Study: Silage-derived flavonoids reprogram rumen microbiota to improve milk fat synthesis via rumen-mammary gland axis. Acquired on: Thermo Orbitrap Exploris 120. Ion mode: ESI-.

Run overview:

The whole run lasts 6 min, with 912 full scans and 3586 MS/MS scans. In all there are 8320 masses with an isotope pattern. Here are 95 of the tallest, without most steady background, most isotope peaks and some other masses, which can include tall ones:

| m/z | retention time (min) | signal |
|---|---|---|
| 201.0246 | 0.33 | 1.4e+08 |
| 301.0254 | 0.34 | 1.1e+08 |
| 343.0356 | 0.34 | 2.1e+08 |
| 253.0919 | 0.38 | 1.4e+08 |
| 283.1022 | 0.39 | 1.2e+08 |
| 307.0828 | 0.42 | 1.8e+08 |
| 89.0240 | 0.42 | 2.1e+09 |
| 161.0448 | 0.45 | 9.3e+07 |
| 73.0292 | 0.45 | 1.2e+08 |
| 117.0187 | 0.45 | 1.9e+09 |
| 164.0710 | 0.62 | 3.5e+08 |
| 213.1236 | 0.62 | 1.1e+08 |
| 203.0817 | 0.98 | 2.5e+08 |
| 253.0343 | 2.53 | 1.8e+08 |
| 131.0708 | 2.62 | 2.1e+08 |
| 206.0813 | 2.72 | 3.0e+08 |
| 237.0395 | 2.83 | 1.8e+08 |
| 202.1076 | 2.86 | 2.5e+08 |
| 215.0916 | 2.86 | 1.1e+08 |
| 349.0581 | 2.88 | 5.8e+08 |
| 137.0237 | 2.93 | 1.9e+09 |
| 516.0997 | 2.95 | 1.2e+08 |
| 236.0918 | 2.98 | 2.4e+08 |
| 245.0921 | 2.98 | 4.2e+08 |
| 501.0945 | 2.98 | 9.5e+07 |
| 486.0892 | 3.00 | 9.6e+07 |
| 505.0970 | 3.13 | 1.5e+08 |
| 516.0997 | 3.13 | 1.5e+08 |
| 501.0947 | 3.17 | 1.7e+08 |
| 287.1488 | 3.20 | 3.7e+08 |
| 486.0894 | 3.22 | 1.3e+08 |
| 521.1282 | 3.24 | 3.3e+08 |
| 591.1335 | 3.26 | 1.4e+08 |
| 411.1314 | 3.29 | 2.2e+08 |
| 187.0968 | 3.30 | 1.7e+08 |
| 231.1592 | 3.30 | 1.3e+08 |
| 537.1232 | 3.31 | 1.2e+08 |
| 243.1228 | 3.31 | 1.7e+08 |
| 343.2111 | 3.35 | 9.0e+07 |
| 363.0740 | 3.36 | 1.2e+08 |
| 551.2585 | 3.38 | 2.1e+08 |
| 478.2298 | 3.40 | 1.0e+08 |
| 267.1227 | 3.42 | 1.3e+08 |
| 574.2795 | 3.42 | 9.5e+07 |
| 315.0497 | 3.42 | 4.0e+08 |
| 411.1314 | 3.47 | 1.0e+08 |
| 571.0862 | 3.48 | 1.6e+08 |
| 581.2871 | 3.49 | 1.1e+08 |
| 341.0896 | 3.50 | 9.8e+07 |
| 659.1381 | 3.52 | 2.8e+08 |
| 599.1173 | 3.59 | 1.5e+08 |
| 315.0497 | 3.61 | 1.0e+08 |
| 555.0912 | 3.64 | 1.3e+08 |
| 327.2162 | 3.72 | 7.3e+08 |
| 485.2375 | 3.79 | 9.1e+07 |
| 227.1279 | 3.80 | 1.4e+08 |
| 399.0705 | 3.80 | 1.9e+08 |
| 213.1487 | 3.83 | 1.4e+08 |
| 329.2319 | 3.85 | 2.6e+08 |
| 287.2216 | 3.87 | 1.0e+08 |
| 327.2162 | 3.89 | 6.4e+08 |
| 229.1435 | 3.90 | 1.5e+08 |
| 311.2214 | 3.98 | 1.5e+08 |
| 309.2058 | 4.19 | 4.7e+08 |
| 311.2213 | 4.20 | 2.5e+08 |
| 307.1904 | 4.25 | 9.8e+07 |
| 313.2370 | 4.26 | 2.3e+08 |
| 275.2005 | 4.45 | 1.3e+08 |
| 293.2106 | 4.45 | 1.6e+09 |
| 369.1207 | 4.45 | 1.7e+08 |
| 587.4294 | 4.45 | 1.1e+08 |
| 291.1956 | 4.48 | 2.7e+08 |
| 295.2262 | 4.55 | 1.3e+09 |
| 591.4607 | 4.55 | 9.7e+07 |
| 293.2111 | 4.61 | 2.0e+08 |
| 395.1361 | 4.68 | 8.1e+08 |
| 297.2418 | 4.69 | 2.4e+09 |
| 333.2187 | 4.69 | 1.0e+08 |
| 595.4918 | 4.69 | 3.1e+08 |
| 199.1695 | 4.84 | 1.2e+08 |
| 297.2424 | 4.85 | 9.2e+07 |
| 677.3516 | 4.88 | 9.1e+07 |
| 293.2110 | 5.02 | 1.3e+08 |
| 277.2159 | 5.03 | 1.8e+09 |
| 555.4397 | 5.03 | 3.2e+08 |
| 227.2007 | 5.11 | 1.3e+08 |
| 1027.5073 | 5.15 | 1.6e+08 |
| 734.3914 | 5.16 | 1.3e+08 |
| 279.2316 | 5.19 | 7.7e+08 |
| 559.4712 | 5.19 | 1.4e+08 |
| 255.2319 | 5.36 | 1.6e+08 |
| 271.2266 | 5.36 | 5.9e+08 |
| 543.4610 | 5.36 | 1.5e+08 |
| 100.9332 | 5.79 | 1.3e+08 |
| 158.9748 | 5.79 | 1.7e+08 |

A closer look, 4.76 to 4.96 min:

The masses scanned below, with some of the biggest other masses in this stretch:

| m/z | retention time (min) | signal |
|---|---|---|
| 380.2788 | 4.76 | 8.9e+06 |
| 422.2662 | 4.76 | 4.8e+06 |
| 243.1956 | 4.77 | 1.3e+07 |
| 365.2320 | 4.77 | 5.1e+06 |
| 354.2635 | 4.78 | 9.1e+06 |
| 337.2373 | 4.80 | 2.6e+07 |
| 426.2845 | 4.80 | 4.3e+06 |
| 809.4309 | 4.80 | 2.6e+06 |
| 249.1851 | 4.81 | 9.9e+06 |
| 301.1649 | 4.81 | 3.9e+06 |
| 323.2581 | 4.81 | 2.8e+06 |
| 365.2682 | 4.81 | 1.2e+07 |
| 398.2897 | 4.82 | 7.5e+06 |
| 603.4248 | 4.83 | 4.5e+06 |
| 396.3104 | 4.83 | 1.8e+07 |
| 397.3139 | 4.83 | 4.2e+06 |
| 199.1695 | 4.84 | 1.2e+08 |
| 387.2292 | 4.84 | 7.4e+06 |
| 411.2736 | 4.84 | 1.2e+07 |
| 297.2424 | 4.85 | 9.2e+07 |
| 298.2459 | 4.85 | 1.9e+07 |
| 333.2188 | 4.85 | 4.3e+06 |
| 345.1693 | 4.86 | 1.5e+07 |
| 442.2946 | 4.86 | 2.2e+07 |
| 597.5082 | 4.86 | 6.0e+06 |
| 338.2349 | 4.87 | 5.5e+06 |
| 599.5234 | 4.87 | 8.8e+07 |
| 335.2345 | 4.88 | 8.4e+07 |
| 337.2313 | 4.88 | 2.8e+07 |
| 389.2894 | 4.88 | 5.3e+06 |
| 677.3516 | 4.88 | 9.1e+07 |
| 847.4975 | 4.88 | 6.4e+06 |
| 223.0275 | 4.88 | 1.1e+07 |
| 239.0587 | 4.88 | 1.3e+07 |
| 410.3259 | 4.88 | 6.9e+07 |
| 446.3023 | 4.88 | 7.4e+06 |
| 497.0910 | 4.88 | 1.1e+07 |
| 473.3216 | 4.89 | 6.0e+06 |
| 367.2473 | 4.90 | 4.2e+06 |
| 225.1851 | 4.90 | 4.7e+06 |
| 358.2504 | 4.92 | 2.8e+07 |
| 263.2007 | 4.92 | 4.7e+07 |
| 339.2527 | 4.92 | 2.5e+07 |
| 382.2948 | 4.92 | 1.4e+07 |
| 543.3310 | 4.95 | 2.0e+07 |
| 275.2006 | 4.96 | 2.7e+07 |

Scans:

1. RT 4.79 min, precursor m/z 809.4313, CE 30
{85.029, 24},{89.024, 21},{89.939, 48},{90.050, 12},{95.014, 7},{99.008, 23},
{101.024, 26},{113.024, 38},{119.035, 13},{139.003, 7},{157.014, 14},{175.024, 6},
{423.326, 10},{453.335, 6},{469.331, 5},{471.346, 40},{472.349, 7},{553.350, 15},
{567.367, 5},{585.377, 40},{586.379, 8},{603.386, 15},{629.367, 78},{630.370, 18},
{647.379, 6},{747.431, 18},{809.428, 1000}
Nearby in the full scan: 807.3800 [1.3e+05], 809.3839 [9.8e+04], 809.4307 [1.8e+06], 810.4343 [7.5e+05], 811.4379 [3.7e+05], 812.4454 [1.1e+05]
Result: [M-H]- of C42H66O15; probably Spinasaponin B, CC1(C)CCC2(C(=O)O)CCC3(C)C(=CCC4C5(C)CCC(OC6OC(C(=O)O)C(O)C(OC7OC(CO)C(O)C(O)C7O)C6O)C(C)(CO)C5CCC43C)C2C1 or a near isomer. Confidence 0.83.
Assigned peaks:
- 809.428: C42H65O15- precursor
- 747.431: C41H63O12- (loss of CH2O3)
- 647.379: C36H55O10- (loss of C6H10O5)
- 629.367: C36H53O9- (loss of C6H12O6)
- 585.377: C35H53O7-
- 567.367: C35H51O6-
- 553.350: C34H49O6-
- 471.346: C30H47O4-
- 469.331: C30H45O4-
- 453.335: C30H45O3-
- 423.326: C29H43O2-
- 175.024: C6H7O6-
- 157.014: C6H5O5-
- 119.035: C4H7O4-
- 113.024: C5H5O3-
- 101.024: C4H5O3-
- 99.008: C4H3O3-
- 95.014: C5H3O2-
- 89.024: C3H5O3-
- 85.029: C4H5O2-

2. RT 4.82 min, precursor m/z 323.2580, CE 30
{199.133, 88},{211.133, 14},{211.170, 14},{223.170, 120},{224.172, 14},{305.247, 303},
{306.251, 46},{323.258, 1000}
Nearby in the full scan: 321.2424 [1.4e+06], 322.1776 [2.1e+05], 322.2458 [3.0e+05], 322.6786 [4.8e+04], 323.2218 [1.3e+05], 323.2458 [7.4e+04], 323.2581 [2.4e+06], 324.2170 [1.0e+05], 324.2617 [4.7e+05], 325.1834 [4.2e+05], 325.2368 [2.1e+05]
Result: Tentatively the lipid FA 20:2;O (C20H36O3, [M-H]-). Confidence 0.67.
Assigned peaks:
- 323.258: C20H35O3- precursor
- 305.247: C20H33O2- (loss of H2O)
- 223.170: C14H23O2- (loss of C6H12O)
- 211.170: C13H23O2- (loss of C7H12O)
- 211.133: C12H19O3- (loss of C8H16)
- 199.133: C11H19O3- (loss of C9H16)

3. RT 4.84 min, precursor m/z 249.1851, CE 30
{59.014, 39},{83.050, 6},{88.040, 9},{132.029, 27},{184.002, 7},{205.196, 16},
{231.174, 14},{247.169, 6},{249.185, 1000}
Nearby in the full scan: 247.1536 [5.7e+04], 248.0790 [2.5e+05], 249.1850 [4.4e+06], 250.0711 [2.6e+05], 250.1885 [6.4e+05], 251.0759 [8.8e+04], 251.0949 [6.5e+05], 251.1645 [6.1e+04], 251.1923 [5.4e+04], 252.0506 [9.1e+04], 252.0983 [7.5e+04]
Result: Ion C16H25O2-, likely [M-H]- of C16H26O2; structure open. Confidence 0.99. Likely class: Fatty Acyls.
Assigned peaks:
- 249.185: C16H25O2- precursor
- 231.174: C16H23O- (loss of H2O)
- 205.196: C15H25- (loss of CO2)
- 83.050: C5H7O- (loss of C11H18O)
- 59.014: C2H3O2- (loss of C14H22)

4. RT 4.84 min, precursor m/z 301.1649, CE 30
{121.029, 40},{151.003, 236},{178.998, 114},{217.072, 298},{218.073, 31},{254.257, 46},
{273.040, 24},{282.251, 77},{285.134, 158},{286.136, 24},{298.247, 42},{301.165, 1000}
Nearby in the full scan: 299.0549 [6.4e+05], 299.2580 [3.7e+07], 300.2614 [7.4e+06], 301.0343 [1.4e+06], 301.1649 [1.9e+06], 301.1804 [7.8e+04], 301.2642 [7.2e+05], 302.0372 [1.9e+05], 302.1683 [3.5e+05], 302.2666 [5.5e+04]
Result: Candidate ion formulas, none certain: C15H25O6-, score 0.72. Top candidate: [M-H]- of C15H26O6. Under C15H25O6-: fragments: 285.134 C14H21O6-, 217.072 C9H13O6-, 121.029 C7H5O2-. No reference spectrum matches. The spectrum may be mixed.

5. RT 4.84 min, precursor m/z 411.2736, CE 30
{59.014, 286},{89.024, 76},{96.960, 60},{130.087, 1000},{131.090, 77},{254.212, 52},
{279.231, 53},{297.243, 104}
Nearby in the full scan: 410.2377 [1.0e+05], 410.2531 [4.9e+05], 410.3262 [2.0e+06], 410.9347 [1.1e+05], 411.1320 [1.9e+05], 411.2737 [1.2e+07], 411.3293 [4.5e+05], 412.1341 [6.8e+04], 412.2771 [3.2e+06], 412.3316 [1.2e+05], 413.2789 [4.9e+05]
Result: Ion formula probably C23H39O6-.

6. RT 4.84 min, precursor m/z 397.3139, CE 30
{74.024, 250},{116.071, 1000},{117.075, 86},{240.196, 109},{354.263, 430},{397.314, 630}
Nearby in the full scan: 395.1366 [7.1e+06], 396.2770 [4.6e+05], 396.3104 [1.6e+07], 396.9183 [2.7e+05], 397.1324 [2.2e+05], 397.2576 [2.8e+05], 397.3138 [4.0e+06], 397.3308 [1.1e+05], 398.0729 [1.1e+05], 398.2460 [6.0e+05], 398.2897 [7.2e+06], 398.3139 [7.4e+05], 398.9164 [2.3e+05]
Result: Ion C23H42NO4-, likely [M-H]- of C23H43NO4; structure open. What was isolated is the M+1 isotope of that ion. Confidence 0.92.

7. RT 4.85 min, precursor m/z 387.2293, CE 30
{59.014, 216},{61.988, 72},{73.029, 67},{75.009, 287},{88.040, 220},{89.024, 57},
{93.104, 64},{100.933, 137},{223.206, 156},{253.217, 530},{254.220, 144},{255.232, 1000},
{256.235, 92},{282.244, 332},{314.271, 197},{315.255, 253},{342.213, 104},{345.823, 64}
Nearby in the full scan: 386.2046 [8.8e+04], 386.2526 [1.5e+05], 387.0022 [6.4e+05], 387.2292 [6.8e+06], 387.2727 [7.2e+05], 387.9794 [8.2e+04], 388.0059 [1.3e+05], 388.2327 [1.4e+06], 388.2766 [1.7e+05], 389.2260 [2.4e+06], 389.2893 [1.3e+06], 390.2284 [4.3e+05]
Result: By mass alone: 89.024 C3H5O3-, 88.040 C3H6NO2-, 75.009 C2H3O3-, 73.029 C3H5O2-, 59.014 C2H3O2-. No formula scored well. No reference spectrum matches.

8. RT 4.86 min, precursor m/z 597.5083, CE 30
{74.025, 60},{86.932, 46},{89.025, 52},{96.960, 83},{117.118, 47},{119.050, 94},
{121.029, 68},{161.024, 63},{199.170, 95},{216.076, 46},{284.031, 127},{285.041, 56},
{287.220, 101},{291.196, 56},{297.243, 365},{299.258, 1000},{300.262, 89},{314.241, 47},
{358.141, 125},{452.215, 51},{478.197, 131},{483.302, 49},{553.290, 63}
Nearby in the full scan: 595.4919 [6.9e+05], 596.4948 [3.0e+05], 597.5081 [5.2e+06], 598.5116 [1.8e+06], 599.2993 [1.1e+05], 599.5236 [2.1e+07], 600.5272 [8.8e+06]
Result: Candidate ion formulas, none certain: C36H69O6-, score 0.88. Under C36H69O6-: peaks explained: 299.258 C18H35O3-, 297.243 C18H33O3-, 291.196 C18H27O3-, 199.170 C12H23O2-, 121.029 C7H5O2-, 119.050 C8H7O-, 89.025 C3H5O3-. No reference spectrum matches.

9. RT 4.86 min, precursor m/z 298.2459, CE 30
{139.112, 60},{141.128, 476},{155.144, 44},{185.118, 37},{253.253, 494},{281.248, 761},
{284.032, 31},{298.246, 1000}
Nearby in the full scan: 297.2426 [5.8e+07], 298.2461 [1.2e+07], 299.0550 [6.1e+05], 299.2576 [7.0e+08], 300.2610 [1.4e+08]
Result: Ion formula C18H33O3-; adduct and structure open. Confidence 0.96. Likely class: Fatty Acyls. What was isolated is the M+1 isotope of that ion.

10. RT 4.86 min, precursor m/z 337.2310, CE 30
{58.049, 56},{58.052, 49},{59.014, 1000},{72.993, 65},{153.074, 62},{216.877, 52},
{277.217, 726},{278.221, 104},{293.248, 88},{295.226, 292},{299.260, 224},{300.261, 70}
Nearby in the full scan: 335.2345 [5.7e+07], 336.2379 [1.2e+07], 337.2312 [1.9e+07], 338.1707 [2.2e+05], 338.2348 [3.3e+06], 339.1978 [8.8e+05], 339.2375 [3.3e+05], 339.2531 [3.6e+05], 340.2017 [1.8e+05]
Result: By mass alone: 72.993 C2HO3-, 59.014 C2H3O2-. No formula scored well. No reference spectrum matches.

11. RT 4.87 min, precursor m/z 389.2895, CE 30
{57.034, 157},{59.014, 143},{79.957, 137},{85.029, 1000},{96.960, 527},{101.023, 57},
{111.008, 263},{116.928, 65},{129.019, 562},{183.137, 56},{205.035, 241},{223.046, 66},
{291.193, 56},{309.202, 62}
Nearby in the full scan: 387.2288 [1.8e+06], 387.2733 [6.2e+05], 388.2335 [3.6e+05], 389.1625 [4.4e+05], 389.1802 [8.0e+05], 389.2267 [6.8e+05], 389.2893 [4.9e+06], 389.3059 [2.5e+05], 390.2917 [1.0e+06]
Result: By mass alone: 129.019 C5H5O4-, 111.008 C5H3O3-, 85.029 C4H5O2-, 59.014 C2H3O2-, 57.034 C3H5O-. No formula scored well. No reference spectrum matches.

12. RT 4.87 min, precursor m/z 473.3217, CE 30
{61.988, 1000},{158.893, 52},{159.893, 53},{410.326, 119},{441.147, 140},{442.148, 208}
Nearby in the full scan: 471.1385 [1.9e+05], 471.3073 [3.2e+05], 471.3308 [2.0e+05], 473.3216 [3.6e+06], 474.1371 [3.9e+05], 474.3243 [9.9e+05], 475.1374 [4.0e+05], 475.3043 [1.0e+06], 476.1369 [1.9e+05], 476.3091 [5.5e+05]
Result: Candidate ion formulas, none certain: C24H45N2O7-, score 0.55. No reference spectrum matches.

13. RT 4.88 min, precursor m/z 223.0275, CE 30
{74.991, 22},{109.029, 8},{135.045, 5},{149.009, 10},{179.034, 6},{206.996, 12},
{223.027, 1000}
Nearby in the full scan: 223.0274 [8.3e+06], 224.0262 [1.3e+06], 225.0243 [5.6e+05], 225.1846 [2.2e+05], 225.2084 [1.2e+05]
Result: Candidate ion formulas, none certain: C7H11O6S-, score 0.78. Top candidate: [M-H]- of C7H12O6S. Under C7H11O6S-: peaks explained: 206.996 C6H7O6S-, 149.009 C4H5O6-, 109.029 C6H5O2-, 74.991 C2H3OS-. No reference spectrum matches.

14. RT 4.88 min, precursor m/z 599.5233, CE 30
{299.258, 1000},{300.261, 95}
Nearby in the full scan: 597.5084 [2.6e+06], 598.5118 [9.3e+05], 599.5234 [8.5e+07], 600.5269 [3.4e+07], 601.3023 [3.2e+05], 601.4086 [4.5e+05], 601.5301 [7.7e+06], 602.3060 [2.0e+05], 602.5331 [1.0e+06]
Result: Ion formula probably C36H71O6-. Confidence 0.87.
Assigned peaks:
- 299.258: C18H35O3-

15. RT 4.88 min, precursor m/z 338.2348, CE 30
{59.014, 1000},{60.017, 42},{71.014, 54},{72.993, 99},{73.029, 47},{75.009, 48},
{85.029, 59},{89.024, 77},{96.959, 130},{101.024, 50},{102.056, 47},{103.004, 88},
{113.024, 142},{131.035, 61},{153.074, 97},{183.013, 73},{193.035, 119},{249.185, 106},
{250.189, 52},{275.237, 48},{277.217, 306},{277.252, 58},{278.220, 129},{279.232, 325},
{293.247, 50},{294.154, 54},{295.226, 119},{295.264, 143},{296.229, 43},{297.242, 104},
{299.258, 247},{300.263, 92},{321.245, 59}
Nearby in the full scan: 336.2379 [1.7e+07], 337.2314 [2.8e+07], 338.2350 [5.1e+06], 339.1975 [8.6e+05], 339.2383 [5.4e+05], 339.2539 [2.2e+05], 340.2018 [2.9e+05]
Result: By mass alone: 113.024 C5H5O3-, 103.004 C3H3O4-, 89.024 C3H5O3-, 85.029 C4H5O2-, 72.993 C2HO3-, 71.014 C3H3O2-, 59.014 C2H3O2-. No formula scored well. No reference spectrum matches.

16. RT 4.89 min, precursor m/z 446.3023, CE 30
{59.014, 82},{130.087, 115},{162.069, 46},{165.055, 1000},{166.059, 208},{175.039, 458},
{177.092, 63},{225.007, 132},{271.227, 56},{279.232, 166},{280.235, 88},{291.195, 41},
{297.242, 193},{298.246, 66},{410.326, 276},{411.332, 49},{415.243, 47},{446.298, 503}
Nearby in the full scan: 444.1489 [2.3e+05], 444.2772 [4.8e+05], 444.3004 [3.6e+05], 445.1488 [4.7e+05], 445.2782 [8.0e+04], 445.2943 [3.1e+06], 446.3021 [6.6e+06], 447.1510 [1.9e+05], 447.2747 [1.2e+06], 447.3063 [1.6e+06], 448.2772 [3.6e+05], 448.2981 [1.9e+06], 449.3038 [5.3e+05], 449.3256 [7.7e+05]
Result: Losses from the precursor: HCl to 410.326. By mass alone: 130.087 C6H12NO2-, 59.014 C2H3O2-. Candidate ion formulas, none certain: C23H45NO5P-, score 0.36; C24H45ClNO4-, score 0.22. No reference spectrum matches.

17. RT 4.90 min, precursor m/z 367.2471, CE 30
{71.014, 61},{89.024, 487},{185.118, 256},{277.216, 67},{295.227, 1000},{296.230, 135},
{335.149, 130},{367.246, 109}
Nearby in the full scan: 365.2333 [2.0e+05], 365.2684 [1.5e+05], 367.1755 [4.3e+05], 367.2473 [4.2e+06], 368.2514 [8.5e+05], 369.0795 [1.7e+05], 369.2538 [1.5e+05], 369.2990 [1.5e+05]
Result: Tentatively the lipid FA 18:2;O ester of lactic acid (C21H36O5, [M-H]-). Confidence 0.58.
Assigned peaks:
- 367.246: C21H35O5- precursor
- 295.227: C18H31O3- (loss of C3H4O2)
- 277.216: C18H29O2- (loss of C3H6O3)
- 185.118: C10H17O3- (loss of C11H18O2)
- 89.024: C3H5O3-
- 71.014: C3H3O2-

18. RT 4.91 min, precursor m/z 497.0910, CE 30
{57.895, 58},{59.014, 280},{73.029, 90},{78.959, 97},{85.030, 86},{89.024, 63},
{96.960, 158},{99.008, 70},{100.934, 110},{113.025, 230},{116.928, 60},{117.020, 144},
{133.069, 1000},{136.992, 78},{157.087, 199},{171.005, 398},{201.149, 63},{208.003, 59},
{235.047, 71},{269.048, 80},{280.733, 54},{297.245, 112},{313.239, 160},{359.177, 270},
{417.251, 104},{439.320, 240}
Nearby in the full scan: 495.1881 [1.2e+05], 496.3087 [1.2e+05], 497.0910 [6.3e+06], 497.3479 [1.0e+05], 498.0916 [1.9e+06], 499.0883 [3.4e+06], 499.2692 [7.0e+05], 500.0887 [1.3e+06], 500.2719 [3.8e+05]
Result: Ion formula probably C21H21O14-. Possibly formed in the source. Some main peaks are unassigned, so the spectrum may be mixed.

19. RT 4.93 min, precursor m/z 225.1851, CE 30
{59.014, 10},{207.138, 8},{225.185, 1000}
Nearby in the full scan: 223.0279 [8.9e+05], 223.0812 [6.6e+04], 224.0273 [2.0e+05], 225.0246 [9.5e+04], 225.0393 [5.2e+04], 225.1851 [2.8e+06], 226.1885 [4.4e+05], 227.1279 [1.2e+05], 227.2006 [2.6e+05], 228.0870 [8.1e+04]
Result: Ion formula probably C14H25O2-. A better scan would help confirm this. Confidence 0.88.
Assigned peaks:
- 225.185: C14H25O2- precursor
- 59.014: C2H3O2- (loss of C12H22)

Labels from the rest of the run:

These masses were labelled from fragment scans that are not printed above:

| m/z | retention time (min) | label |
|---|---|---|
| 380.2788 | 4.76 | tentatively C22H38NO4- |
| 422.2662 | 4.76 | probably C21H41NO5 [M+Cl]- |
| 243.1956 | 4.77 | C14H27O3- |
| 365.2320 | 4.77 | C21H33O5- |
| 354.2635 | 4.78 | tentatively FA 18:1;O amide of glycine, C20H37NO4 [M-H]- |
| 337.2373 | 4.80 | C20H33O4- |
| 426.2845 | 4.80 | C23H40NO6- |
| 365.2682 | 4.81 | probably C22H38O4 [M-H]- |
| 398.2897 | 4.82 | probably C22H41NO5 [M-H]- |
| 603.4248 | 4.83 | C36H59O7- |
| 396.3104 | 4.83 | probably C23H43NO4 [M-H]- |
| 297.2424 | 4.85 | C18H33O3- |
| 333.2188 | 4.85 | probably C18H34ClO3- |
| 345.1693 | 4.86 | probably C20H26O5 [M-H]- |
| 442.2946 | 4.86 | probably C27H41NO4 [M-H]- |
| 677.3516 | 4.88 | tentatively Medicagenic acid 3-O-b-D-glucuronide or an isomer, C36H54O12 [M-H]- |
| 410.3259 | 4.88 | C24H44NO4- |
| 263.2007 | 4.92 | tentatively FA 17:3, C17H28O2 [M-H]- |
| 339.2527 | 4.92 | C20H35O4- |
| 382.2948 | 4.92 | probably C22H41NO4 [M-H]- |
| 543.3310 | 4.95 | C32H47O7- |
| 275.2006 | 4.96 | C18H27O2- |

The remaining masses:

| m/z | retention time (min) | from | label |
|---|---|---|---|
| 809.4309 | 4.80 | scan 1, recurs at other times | likely Spinasaponin B or an isomer, C42H66O15 [M-H]- (perhaps background, or a peak's tail) |
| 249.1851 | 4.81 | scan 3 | probably C16H26O2 [M-H]- |
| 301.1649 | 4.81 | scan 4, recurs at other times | no label (perhaps background, or a peak's tail) |
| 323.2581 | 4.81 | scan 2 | tentatively FA 20:2;O, C20H36O3 [M-H]- |
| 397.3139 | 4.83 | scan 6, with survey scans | probably an isotope peak of 396.3104 |
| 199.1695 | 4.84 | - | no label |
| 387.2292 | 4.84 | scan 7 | no label |
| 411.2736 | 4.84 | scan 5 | tentatively C23H39O6- |
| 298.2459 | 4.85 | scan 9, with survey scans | probably an isotope peak of 297.2424 |
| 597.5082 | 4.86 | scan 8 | no label |
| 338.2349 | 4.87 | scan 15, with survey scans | probably an isotope peak of 335.2345 |
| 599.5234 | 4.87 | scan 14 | tentatively C36H71O6- |
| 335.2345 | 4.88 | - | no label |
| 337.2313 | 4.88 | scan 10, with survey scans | probably an isotope peak of 335.2345 |
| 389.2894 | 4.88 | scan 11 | no label |
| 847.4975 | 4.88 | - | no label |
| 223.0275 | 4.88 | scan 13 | no label |
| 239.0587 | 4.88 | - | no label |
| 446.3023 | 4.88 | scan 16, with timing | probably [M+Cl]- of the molecule that gives 410.3259 (C24H45NO4) |
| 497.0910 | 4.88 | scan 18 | tentatively C21H21O14- (the spectrum may be mixed) |
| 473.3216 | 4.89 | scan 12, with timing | probably [M+NO3]- of the molecule that gives 410.3259 (C24H45NO4) |
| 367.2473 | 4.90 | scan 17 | tentatively FA 18:2;O ester of lactic acid, C21H36O5 [M-H]- |
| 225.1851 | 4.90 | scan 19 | tentatively C14H25O2- |
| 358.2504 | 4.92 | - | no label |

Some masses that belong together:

- At 4.88 min, 3 masses probably come from one molecule, C24H45NO4: 410.3259 [M-H]-, 446.3023 [M+Cl]- and 473.3216 [M+NO3]-.